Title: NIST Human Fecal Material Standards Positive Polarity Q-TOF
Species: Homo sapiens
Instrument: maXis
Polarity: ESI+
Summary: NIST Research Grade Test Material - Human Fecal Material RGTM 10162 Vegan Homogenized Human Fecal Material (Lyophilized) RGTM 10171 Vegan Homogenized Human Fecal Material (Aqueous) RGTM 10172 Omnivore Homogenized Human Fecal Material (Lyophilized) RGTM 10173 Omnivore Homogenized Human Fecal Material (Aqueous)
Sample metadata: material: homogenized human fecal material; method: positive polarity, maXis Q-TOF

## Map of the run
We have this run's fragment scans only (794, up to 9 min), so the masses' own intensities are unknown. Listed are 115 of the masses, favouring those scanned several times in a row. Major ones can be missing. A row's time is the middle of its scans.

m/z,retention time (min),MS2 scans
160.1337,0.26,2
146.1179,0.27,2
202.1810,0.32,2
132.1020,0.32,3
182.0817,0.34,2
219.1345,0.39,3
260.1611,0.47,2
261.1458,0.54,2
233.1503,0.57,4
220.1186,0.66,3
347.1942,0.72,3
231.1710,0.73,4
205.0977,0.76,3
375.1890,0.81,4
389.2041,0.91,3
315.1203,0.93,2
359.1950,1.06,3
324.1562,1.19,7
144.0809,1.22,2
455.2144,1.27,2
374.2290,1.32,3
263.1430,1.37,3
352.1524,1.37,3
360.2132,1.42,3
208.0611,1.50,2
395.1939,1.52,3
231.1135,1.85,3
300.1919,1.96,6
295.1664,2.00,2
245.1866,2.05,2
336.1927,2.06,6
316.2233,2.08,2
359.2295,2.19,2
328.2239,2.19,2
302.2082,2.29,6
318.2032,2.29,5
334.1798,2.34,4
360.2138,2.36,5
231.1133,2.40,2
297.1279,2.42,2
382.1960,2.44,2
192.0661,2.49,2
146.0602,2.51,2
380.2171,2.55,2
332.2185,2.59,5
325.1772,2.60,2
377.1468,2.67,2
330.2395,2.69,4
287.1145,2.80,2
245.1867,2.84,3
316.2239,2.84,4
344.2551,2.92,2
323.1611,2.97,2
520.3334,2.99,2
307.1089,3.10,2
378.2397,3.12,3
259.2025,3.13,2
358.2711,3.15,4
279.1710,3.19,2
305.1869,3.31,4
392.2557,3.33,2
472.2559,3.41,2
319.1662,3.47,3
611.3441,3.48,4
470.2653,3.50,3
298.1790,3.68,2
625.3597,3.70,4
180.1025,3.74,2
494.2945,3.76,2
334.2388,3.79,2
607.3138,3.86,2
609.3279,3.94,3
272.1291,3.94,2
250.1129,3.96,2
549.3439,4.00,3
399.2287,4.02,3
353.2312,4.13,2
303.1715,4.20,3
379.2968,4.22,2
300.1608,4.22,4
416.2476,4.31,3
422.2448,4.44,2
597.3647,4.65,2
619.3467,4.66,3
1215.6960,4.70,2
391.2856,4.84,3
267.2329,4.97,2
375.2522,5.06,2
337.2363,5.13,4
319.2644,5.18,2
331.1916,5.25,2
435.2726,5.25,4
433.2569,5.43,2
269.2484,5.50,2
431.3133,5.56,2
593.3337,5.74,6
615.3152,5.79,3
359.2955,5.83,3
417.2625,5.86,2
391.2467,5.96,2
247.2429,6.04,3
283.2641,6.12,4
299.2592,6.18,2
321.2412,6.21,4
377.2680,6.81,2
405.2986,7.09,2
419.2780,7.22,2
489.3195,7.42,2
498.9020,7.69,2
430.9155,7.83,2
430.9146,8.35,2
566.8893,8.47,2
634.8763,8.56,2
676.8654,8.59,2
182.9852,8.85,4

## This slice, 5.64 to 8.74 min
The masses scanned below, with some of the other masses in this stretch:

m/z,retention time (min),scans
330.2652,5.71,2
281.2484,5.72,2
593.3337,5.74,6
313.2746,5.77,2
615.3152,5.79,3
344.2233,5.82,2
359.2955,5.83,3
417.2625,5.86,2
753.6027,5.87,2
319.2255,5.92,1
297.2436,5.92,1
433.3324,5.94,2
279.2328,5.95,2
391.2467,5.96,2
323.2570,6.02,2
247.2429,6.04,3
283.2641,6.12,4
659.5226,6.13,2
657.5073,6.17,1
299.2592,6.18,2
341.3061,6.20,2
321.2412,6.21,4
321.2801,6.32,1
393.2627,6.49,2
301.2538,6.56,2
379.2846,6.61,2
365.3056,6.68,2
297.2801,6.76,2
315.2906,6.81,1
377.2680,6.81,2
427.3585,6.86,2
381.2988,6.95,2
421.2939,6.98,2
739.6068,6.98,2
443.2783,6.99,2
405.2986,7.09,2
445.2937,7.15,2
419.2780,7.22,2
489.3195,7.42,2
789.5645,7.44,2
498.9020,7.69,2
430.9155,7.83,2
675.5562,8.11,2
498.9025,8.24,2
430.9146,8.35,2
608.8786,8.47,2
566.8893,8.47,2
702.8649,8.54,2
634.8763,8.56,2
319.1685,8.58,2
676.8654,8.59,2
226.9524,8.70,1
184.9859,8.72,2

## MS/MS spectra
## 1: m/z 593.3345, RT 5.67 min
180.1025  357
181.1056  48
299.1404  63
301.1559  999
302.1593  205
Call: Composition C33H45N4O6+; not identified further. Class: Tetrapyrroles and derivatives.
Assigned peaks: 180.1025 C10H14NO2+; 299.1404 C17H19N2O3+; 301.1559 C17H21N2O3+

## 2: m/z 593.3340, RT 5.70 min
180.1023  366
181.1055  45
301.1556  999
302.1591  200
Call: Composition C33H45N4O6+; not identified further. Class: Tetrapyrroles and derivatives.
Assigned peaks: 180.1023 C10H14NO2+; 301.1556 C17H21N2O3+

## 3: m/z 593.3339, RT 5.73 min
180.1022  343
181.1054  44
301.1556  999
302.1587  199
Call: Composition C33H45N4O6+; not identified further. Class: Tetrapyrroles and derivatives.
Assigned peaks: 180.1022 C10H14NO2+; 301.1556 C17H21N2O3+

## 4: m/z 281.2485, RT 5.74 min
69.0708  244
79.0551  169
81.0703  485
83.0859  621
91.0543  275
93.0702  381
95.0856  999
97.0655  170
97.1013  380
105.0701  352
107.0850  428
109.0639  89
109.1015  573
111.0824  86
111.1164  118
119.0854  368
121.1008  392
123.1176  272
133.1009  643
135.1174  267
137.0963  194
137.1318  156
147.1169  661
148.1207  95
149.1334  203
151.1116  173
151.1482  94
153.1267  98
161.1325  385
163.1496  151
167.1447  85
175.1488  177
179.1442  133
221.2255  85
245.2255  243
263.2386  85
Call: Composition C18H33O2+; not identified further. Class: Fatty Acyls.
Assigned peaks: 69.0708 C5H9+; 79.0551 C6H7+; 81.0703 C6H9+; 83.0859 C6H11+; 91.0543 C7H7+; 93.0702 C7H9+; 95.0856 C7H11+; 97.0655 C6H9O+; 97.1013 C7H13+; 105.0701 C8H9+; 107.0850 C8H11+; 109.1015 C8H13+; 111.1164 C8H15+; 119.0854 C9H11+; 121.1008 C9H13+; 123.1176 C9H15+; 133.1009 C10H13+; 135.1174 C10H15+; 137.0963 C9H13O+; 137.1318 C10H17+; 147.1169 C11H15+; 149.1334 C11H17+; 151.1116 C10H15O+; 151.1482 C11H19+; 153.1267 C10H17O+; 179.1442 C12H19O+

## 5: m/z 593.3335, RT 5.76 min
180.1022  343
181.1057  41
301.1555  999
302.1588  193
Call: Composition C33H45N4O6+; not identified further. Class: Tetrapyrroles and derivatives.
Assigned peaks: 180.1022 C10H14NO2+; 301.1555 C17H21N2O3+

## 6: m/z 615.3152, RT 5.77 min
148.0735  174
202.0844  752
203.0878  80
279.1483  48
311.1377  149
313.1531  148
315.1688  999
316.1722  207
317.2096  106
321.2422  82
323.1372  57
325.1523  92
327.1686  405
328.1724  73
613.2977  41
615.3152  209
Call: Likely formula C33H44N4O6 ([M+Na]+, ion C33H44N4NaO6+). Class: Tetrapyrroles and derivatives.
Chance of each structure for C33H44N4O6 [M+Na]+: C=CC1=C(C)C(Cc2[nH]c(CC3=C(CCC(=O)O)C(C)C(=CC4NC(=O)C(C)C4CC)N3)c(CCC(=O)O)c2C)NC1=O: 14%; not listed: 86%
Assigned peaks: 148.0735 C7H11NNaO+; 202.0844 C10H13NNaO2+; 279.1483 C16H20N2NaO+; 311.1377 C16H20N2NaO3+; 313.1531 C16H22N2NaO3+; 315.1688 C16H24N2NaO3+; 317.2096 C18H30NaO3+; 321.2422 C20H33O3+; 323.1372 C17H20N2NaO3+; 327.1686 C17H24N2NaO3+; 615.3152 C33H44N4NaO6+ (precursor)

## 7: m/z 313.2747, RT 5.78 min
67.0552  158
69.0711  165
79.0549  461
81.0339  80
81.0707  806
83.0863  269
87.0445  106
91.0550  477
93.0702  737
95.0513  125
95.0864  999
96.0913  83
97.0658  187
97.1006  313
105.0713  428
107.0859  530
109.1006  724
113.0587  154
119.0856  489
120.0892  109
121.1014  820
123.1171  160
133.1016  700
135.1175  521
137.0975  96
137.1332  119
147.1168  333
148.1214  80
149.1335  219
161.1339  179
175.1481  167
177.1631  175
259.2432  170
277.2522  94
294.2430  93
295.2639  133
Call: Ion formula probably C19H37O3+.
Assigned peaks: 67.0552 C5H7+; 79.0549 C6H7+; 81.0339 C5H5O+; 81.0707 C6H9+; 83.0863 C6H11+; 87.0445 C4H7O2+; 91.0550 C7H7+; 93.0702 C7H9+; 95.0864 C7H11+; 97.0658 C6H9O+; 97.1006 C7H13+; 107.0859 C8H11+; 109.1006 C8H13+; 119.0856 C9H11+; 121.1014 C9H13+; 123.1171 C9H15+; 133.1016 C10H13+; 135.1175 C10H15+; 137.1332 C10H17+; 147.1168 C11H15+; 149.1335 C11H17+; 259.2432 C19H31+ (loss of 3 H2O); 277.2522 C19H33O+ (loss of 2 H2O); 295.2639 C19H35O2+ (loss of H2O)

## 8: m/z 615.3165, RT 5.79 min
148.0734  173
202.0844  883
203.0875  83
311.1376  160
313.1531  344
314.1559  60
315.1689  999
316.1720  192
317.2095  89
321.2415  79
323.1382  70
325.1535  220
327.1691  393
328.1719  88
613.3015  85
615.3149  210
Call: Likely formula C33H44N4O6 ([M+Na]+, ion C33H44N4NaO6+). Class: Tetrapyrroles and derivatives.
Chance of each structure for C33H44N4O6 [M+Na]+: C=CC1=C(C)C(Cc2[nH]c(CC3=C(CCC(=O)O)C(C)C(=CC4NC(=O)C(C)C4CC)N3)c(CCC(=O)O)c2C)NC1=O: 14%; not listed: 86%
Assigned peaks: 148.0734 C7H11NNaO+; 202.0844 C10H13NNaO2+; 311.1376 C16H20N2NaO3+; 313.1531 C16H22N2NaO3+; 315.1689 C16H24N2NaO3+; 317.2095 C18H30NaO3+; 325.1535 C17H22N2NaO3+; 327.1691 C17H24N2NaO3+; 615.3149 C33H44N4NaO6+ (precursor)

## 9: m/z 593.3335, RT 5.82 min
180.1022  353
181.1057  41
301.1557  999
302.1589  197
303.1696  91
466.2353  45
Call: Appears at about the same time as scan 6, and together they fit one molecule, C33H44N4O6, as [M+Na]+ there and [M+H]+ here. The ion is then C33H45N4O6+.
Chance of each structure for C33H44N4O6 [M+H]+: Urobilinogen, CCC1=C(C)C(Cc2[nH]c(Cc3[nH]c(CC4NC(=O)C(C)=C4CC)c(C)c3CCC(=O)O)c(CCC(=O)O)c2C)NC1=O: 45%; not listed: 55%
Assigned peaks: 180.1022 C10H14NO2+; 301.1557 C17H21N2O3+; 303.1696 C17H23N2O3+; 466.2353 C26H32N3O5+

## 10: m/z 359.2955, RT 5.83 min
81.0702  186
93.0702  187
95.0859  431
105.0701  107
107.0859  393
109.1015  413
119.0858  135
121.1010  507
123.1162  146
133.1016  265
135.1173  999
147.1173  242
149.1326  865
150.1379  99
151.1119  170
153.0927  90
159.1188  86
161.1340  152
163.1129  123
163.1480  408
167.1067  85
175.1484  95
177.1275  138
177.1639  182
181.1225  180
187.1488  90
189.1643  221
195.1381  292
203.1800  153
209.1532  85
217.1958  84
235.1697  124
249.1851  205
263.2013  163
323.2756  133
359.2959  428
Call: Composition C24H39O2+; not identified further. Class: Steroids and steroid derivatives.
Assigned peaks: 81.0702 C6H9+; 93.0702 C7H9+; 95.0859 C7H11+; 105.0701 C8H9+; 107.0859 C8H11+; 109.1015 C8H13+; 119.0858 C9H11+; 121.1010 C9H13+; 123.1162 C9H15+; 133.1016 C10H13+; 135.1173 C10H15+; 147.1173 C11H15+; 149.1326 C11H17+; 151.1119 C10H15O+; 163.1129 C11H15O+; 163.1480 C12H19+; 167.1067 C10H15O2+; 175.1484 C13H19+; 177.1275 C12H17O+; 177.1639 C13H21+; 181.1225 C11H17O2+; 187.1488 C14H19+; 189.1643 C14H21+; 195.1381 C12H19O2+; 203.1800 C15H23+; 209.1532 C13H21O2+; 217.1958 C16H25+; 235.1697 C15H23O2+; 249.1851 C16H25O2+; 263.2013 C17H27O2+ (loss of C7H12); 359.2959 C24H39O2+ (precursor)

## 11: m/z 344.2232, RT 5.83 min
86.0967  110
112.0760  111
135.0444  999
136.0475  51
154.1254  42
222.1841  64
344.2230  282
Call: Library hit: Piperolein B; C21H29NO3; [M+H]+; O=C(CCCCCCC=Cc1ccc2c(c1)OCO2)N1CCCCC1. (Benzodioxoles).
Assigned peaks: 86.0967 C5H12N+ from *N1CCCCC1; 112.0760 C6H10NO+ from *C(=O)N1CCCCC1; 135.0444 C8H7O2+; 344.2230 C21H30NO3+ (precursor)

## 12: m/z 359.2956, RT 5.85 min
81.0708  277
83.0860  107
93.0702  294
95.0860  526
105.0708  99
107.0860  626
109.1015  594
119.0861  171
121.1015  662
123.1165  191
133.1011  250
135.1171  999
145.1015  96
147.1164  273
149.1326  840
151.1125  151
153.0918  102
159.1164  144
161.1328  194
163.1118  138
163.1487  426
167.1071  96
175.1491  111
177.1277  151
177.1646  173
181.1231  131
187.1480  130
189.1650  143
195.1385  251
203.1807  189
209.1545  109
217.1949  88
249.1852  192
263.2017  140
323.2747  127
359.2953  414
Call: Composition C24H39O2+; not identified further. Class: Steroids and steroid derivatives.
Assigned peaks: 81.0708 C6H9+; 83.0860 C6H11+; 93.0702 C7H9+; 95.0860 C7H11+; 105.0708 C8H9+; 107.0860 C8H11+; 109.1015 C8H13+; 119.0861 C9H11+; 121.1015 C9H13+; 123.1165 C9H15+; 133.1011 C10H13+; 135.1171 C10H15+; 145.1015 C11H13+; 147.1164 C11H15+; 149.1326 C11H17+; 151.1125 C10H15O+; 153.0918 C9H13O2+; 159.1164 C12H15+; 161.1328 C12H17+; 163.1118 C11H15O+; 163.1487 C12H19+; 167.1071 C10H15O2+; 175.1491 C13H19+; 177.1277 C12H17O+; 177.1646 C13H21+; 181.1231 C11H17O2+; 187.1480 C14H19+; 189.1650 C14H21+; 195.1385 C12H19O2+; 203.1807 C15H23+; 209.1545 C13H21O2+; 217.1949 C16H25+; 249.1852 C16H25O2+; 263.2017 C17H27O2+ (loss of C7H12); 323.2747 C24H35+ (loss of 2 H2O); 359.2953 C24H39O2+ (precursor)

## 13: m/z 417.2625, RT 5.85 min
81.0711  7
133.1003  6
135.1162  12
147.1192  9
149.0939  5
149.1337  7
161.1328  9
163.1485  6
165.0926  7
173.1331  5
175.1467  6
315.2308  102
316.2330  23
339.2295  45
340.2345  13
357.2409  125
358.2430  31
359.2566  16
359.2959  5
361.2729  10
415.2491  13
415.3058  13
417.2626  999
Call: Likely formula C23H38O5 ([M+Na]+, ion C23H38NaO5+).
Assigned peaks: 135.1162 C10H15+; 149.0939 C8H14NaO+; 149.1337 C11H17+; 161.1328 C12H17+; 163.1485 C12H19+; 173.1331 C13H17+; 315.2308 C19H32NaO2+; 339.2295 C21H32NaO2+ (loss of C2H6O3); 357.2409 C21H34NaO3+ (loss of C2H4O2); 359.2566 C21H36NaO3+ (loss of C2H2O2); 417.2626 C23H38NaO5+ (precursor)

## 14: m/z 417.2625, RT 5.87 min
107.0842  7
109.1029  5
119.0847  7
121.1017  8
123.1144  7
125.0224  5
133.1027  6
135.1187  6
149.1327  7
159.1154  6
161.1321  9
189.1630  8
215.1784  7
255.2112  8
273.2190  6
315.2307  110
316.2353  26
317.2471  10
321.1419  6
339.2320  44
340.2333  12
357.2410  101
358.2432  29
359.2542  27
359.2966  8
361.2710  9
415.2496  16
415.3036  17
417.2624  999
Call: Likely formula C23H38O5 ([M+Na]+, ion C23H38NaO5+).
Assigned peaks: 121.1017 C9H13+; 149.1327 C11H17+; 161.1321 C12H17+; 255.2112 C19H27+; 273.2190 C17H30NaO+; 315.2307 C19H32NaO2+; 317.2471 C21H33O2+; 339.2320 C23H31O2+; 357.2410 C21H34NaO3+ (loss of C2H4O2); 361.2710 C21H38NaO3+ (loss of C2O2); 417.2624 C23H38NaO5+ (precursor)

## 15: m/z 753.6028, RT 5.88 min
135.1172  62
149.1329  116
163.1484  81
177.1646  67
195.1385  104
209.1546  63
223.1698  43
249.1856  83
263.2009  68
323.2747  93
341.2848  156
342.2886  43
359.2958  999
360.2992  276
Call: Composition C48H81O6+; not identified further. Class: Steroids and steroid derivatives.
Assigned peaks: 135.1172 C10H15+; 149.1329 C11H17+; 163.1484 C12H19+; 177.1646 C13H21+; 195.1385 C12H19O2+; 209.1546 C13H21O2+; 223.1698 C14H23O2+; 249.1856 C16H25O2+; 263.2009 C17H27O2+; 323.2747 C24H35+; 341.2848 C24H37O+; 359.2958 C24H39O2+

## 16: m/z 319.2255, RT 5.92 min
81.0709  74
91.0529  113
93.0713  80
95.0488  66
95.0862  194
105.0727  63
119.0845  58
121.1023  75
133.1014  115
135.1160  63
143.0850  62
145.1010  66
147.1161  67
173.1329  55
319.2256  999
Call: Composition C18H32NaO3+; not identified further. Another ion of the same compound would help confirm this.
Assigned peaks: 81.0709 C6H9+; 95.0488 C6H7O+; 95.0862 C7H11+; 121.1023 C9H13+; 133.1014 C10H13+; 143.0850 C11H11+; 145.1010 C11H13+; 173.1329 C13H17+; 319.2256 C18H32NaO3+ (precursor)

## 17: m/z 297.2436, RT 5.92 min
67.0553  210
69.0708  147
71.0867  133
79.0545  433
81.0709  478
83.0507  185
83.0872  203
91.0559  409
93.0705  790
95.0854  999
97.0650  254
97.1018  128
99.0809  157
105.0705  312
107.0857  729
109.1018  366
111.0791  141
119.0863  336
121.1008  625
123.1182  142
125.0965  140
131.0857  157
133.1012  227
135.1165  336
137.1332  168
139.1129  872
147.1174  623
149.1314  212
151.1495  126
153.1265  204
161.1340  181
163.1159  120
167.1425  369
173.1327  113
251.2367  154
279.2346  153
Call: Tentatively the lipid FA 18:2;O (C18H32O3, [M+H]+).
Assigned peaks: 67.0553 C5H7+; 69.0708 C5H9+; 79.0545 C6H7+; 81.0709 C6H9+; 93.0705 C7H9+; 95.0854 C7H11+; 97.0650 C6H9O+; 97.1018 C7H13+; 99.0809 C6H11O+; 105.0705 C8H9+; 107.0857 C8H11+; 109.1018 C8H13+; 119.0863 C9H11+; 121.1008 C9H13+; 125.0965 C8H13O+; 131.0857 C10H11+; 133.1012 C10H13+; 135.1165 C10H15+; 137.1332 C10H17+; 139.1129 C9H15O+; 147.1174 C11H15+; 167.1425 C11H19O+; 251.2367 C17H31O+ (loss of CH2O2)

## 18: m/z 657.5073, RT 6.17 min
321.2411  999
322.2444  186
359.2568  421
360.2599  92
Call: Likely formula C39H70O6 ([M+Na]+, ion C39H70NaO6+).
Assigned peaks: 321.2411 C18H34NaO3+; 359.2568 C21H36NaO3+

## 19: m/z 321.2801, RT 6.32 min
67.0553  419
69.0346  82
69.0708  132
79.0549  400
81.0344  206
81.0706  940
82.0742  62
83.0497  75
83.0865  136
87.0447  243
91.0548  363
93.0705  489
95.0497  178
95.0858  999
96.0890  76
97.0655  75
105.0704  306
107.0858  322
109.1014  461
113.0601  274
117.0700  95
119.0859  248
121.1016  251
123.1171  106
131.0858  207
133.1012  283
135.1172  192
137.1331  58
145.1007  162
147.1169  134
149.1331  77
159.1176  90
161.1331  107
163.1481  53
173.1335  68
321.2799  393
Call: Likely formula C21H36O2 ([M+H]+, ion C21H37O2+).
Assigned peaks: 67.0553 C5H7+; 69.0346 C4H5O+; 69.0708 C5H9+; 79.0549 C6H7+; 81.0344 C5H5O+; 81.0706 C6H9+; 83.0497 C5H7O+; 83.0865 C6H11+; 87.0447 C4H7O2+; 91.0548 C7H7+; 93.0705 C7H9+; 95.0497 C6H7O+; 95.0858 C7H11+; 97.0655 C6H9O+; 105.0704 C8H9+; 107.0858 C8H11+; 109.1014 C8H13+; 113.0601 C6H9O2+; 117.0700 C9H9+; 119.0859 C9H11+; 121.1016 C9H13+; 123.1171 C9H15+; 131.0858 C10H11+; 133.1012 C10H13+; 135.1172 C10H15+; 137.1331 C10H17+; 145.1007 C11H13+; 147.1169 C11H15+; 149.1331 C11H17+; 159.1176 C12H15+; 161.1331 C12H17+; 163.1481 C12H19+; 173.1335 C13H17+; 321.2799 C21H37O2+ (precursor)

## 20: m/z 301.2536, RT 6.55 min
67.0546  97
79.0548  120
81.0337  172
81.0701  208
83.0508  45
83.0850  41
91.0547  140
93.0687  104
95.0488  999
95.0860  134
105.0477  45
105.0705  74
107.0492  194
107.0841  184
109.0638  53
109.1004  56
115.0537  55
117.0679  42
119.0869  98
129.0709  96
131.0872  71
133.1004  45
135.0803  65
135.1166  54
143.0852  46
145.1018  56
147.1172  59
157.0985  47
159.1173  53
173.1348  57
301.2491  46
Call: Composition C21H33O+; not identified further.
Chance of each structure: 2-[(1E,8Z,11Z)-heptadeca-1,8,11-trienyl]furan, CCCCCC=CCC=CCCCCCC=Cc1ccco1 as [M+H]+: 44%; 1,4-Epoxy-16-hydroxyheneicos-1,3,12,14-tetraene, CCCCCC(O)C=CC=CCCCCCCCc1ccco1 as [M+H-H2O]+: 9%; not listed: 47%
Assigned peaks: 67.0546 C5H7+; 79.0548 C6H7+; 81.0337 C5H5O+; 81.0701 C6H9+; 83.0850 C6H11+; 91.0547 C7H7+; 95.0488 C6H7O+; 95.0860 C7H11+; 105.0705 C8H9+; 107.0492 C7H7O+; 109.1004 C8H13+; 115.0537 C9H7+; 129.0709 C10H9+; 133.1004 C10H13+; 135.0803 C9H11O+; 135.1166 C10H15+; 143.0852 C11H11+; 145.1018 C11H13+; 147.1172 C11H15+; 159.1173 C12H15+

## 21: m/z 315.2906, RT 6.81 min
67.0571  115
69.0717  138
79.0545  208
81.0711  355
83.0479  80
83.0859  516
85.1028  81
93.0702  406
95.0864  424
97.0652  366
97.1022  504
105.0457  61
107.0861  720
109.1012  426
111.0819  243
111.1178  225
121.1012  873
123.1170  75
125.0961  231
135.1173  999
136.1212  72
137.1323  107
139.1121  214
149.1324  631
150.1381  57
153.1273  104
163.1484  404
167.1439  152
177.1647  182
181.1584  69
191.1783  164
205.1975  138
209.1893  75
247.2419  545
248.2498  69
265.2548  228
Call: Likely formula C19H38O3 ([M+H]+, ion C19H39O3+). Class: Fatty Acyls.
Assigned peaks: 79.0545 C6H7+; 83.0859 C6H11+; 93.0702 C7H9+; 95.0864 C7H11+; 97.0652 C6H9O+; 97.1022 C7H13+; 107.0861 C8H11+; 109.1012 C8H13+; 111.1178 C8H15+; 121.1012 C9H13+; 123.1170 C9H15+; 125.0961 C8H13O+; 135.1173 C10H15+; 137.1323 C10H17+; 139.1121 C9H15O+; 149.1324 C11H17+; 153.1273 C10H17O+; 163.1484 C12H19+; 167.1439 C11H19O+; 247.2419 C18H31+

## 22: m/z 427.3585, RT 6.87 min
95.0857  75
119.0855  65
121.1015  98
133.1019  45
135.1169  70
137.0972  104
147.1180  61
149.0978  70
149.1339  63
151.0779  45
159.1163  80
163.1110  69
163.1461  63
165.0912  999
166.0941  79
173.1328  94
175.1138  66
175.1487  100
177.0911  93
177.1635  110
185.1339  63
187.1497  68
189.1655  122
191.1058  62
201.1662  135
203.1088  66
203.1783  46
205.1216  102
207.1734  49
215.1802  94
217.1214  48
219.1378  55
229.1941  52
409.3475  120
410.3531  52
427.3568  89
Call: Composition C29H47O2+; not identified further.
Assigned peaks: 95.0857 C7H11+; 119.0855 C9H11+; 121.1015 C9H13+; 133.1019 C10H13+; 135.1169 C10H15+; 137.0972 C9H13O+; 147.1180 C11H15+; 159.1163 C12H15+; 165.0912 C10H13O2+; 173.1328 C13H17+; 175.1487 C13H19+; 177.0911 C11H13O2+; 177.1635 C13H21+; 215.1802 C16H23+; 219.1378 C14H19O2+; 409.3475 C29H45O+ (loss of H2O); 427.3568 C29H47O2+ (precursor)

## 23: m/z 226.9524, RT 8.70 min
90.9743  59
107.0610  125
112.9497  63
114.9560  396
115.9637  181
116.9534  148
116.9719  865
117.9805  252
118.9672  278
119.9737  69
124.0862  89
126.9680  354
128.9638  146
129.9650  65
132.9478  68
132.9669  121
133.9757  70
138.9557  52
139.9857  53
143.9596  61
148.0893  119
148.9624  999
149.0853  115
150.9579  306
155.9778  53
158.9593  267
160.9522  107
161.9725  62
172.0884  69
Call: Reads as salt cluster ion.

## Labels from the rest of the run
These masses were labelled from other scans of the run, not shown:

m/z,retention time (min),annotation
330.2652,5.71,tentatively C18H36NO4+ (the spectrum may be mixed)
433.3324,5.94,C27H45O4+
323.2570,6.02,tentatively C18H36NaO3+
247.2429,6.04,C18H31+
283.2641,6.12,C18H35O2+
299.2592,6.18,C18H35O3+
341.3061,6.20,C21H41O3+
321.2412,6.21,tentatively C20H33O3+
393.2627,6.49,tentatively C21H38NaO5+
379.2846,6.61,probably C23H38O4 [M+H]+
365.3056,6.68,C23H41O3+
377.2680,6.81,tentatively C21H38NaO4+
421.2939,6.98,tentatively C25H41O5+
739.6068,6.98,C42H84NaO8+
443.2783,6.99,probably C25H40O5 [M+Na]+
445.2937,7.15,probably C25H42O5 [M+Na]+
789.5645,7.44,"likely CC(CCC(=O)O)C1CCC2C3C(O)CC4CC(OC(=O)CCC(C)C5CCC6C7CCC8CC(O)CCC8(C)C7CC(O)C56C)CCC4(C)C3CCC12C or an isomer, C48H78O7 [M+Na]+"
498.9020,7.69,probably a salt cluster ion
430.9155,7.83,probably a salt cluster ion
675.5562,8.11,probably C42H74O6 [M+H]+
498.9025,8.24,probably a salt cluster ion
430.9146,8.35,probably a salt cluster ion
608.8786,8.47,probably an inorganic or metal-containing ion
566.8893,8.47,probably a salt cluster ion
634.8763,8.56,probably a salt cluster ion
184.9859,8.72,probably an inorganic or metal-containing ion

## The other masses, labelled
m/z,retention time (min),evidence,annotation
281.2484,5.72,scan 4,C18H33O2+
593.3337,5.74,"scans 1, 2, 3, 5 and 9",probably C33H44N4O6 [M+H]+
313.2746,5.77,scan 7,tentatively C19H37O3+
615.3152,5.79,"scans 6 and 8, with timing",probably [M+Na]+ of the molecule that gives 593.3337 (C33H44N4O6)
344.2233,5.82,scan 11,"putatively Piperolein B, C21H29NO3 [M+H]+"
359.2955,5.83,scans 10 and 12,C24H39O2+
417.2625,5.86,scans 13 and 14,probably C23H38O5 [M+Na]+
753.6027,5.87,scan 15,C48H81O6+
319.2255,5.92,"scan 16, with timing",probably [M+Na]+ of the molecule that gives 297.2436 (tentatively FA 18:2;O)
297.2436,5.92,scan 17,"tentatively FA 18:2;O, C18H32O3 [M+H]+"
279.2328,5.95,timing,probably [M+H-H2O]+ of the molecule that gives 297.2436 (tentatively FA 18:2;O)
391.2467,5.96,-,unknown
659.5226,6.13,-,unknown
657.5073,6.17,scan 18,probably C39H70O6 [M+Na]+
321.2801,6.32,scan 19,probably C21H36O2 [M+H]+
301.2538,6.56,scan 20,C21H33O+
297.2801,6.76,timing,probably [M+H-H2O]+ of the molecule that gives 315.2906 (C19H38O3)
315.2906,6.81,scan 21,probably C19H38O3 [M+H]+
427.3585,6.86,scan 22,C29H47O2+
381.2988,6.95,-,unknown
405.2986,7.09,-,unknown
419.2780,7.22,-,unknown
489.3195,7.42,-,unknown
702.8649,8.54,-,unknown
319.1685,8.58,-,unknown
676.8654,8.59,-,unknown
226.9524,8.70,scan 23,probably a salt cluster ion

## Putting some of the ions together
- At 5.74 min, 2 masses probably come from one molecule, C33H44N4O6: 593.3337 [M+H]+ and 615.3152 [M+Na]+.
- At 5.92 min, 3 masses probably come from one molecule, tentatively FA 18:2;O (C18H32O3): 297.2436 [M+H]+, 319.2255 [M+Na]+ and 279.2328 [M+H-H2O]+.
- At 6.81 min, 2 masses probably come from one molecule, C19H38O3: 315.2906 [M+H]+ and 297.2801 [M+H-H2O]+.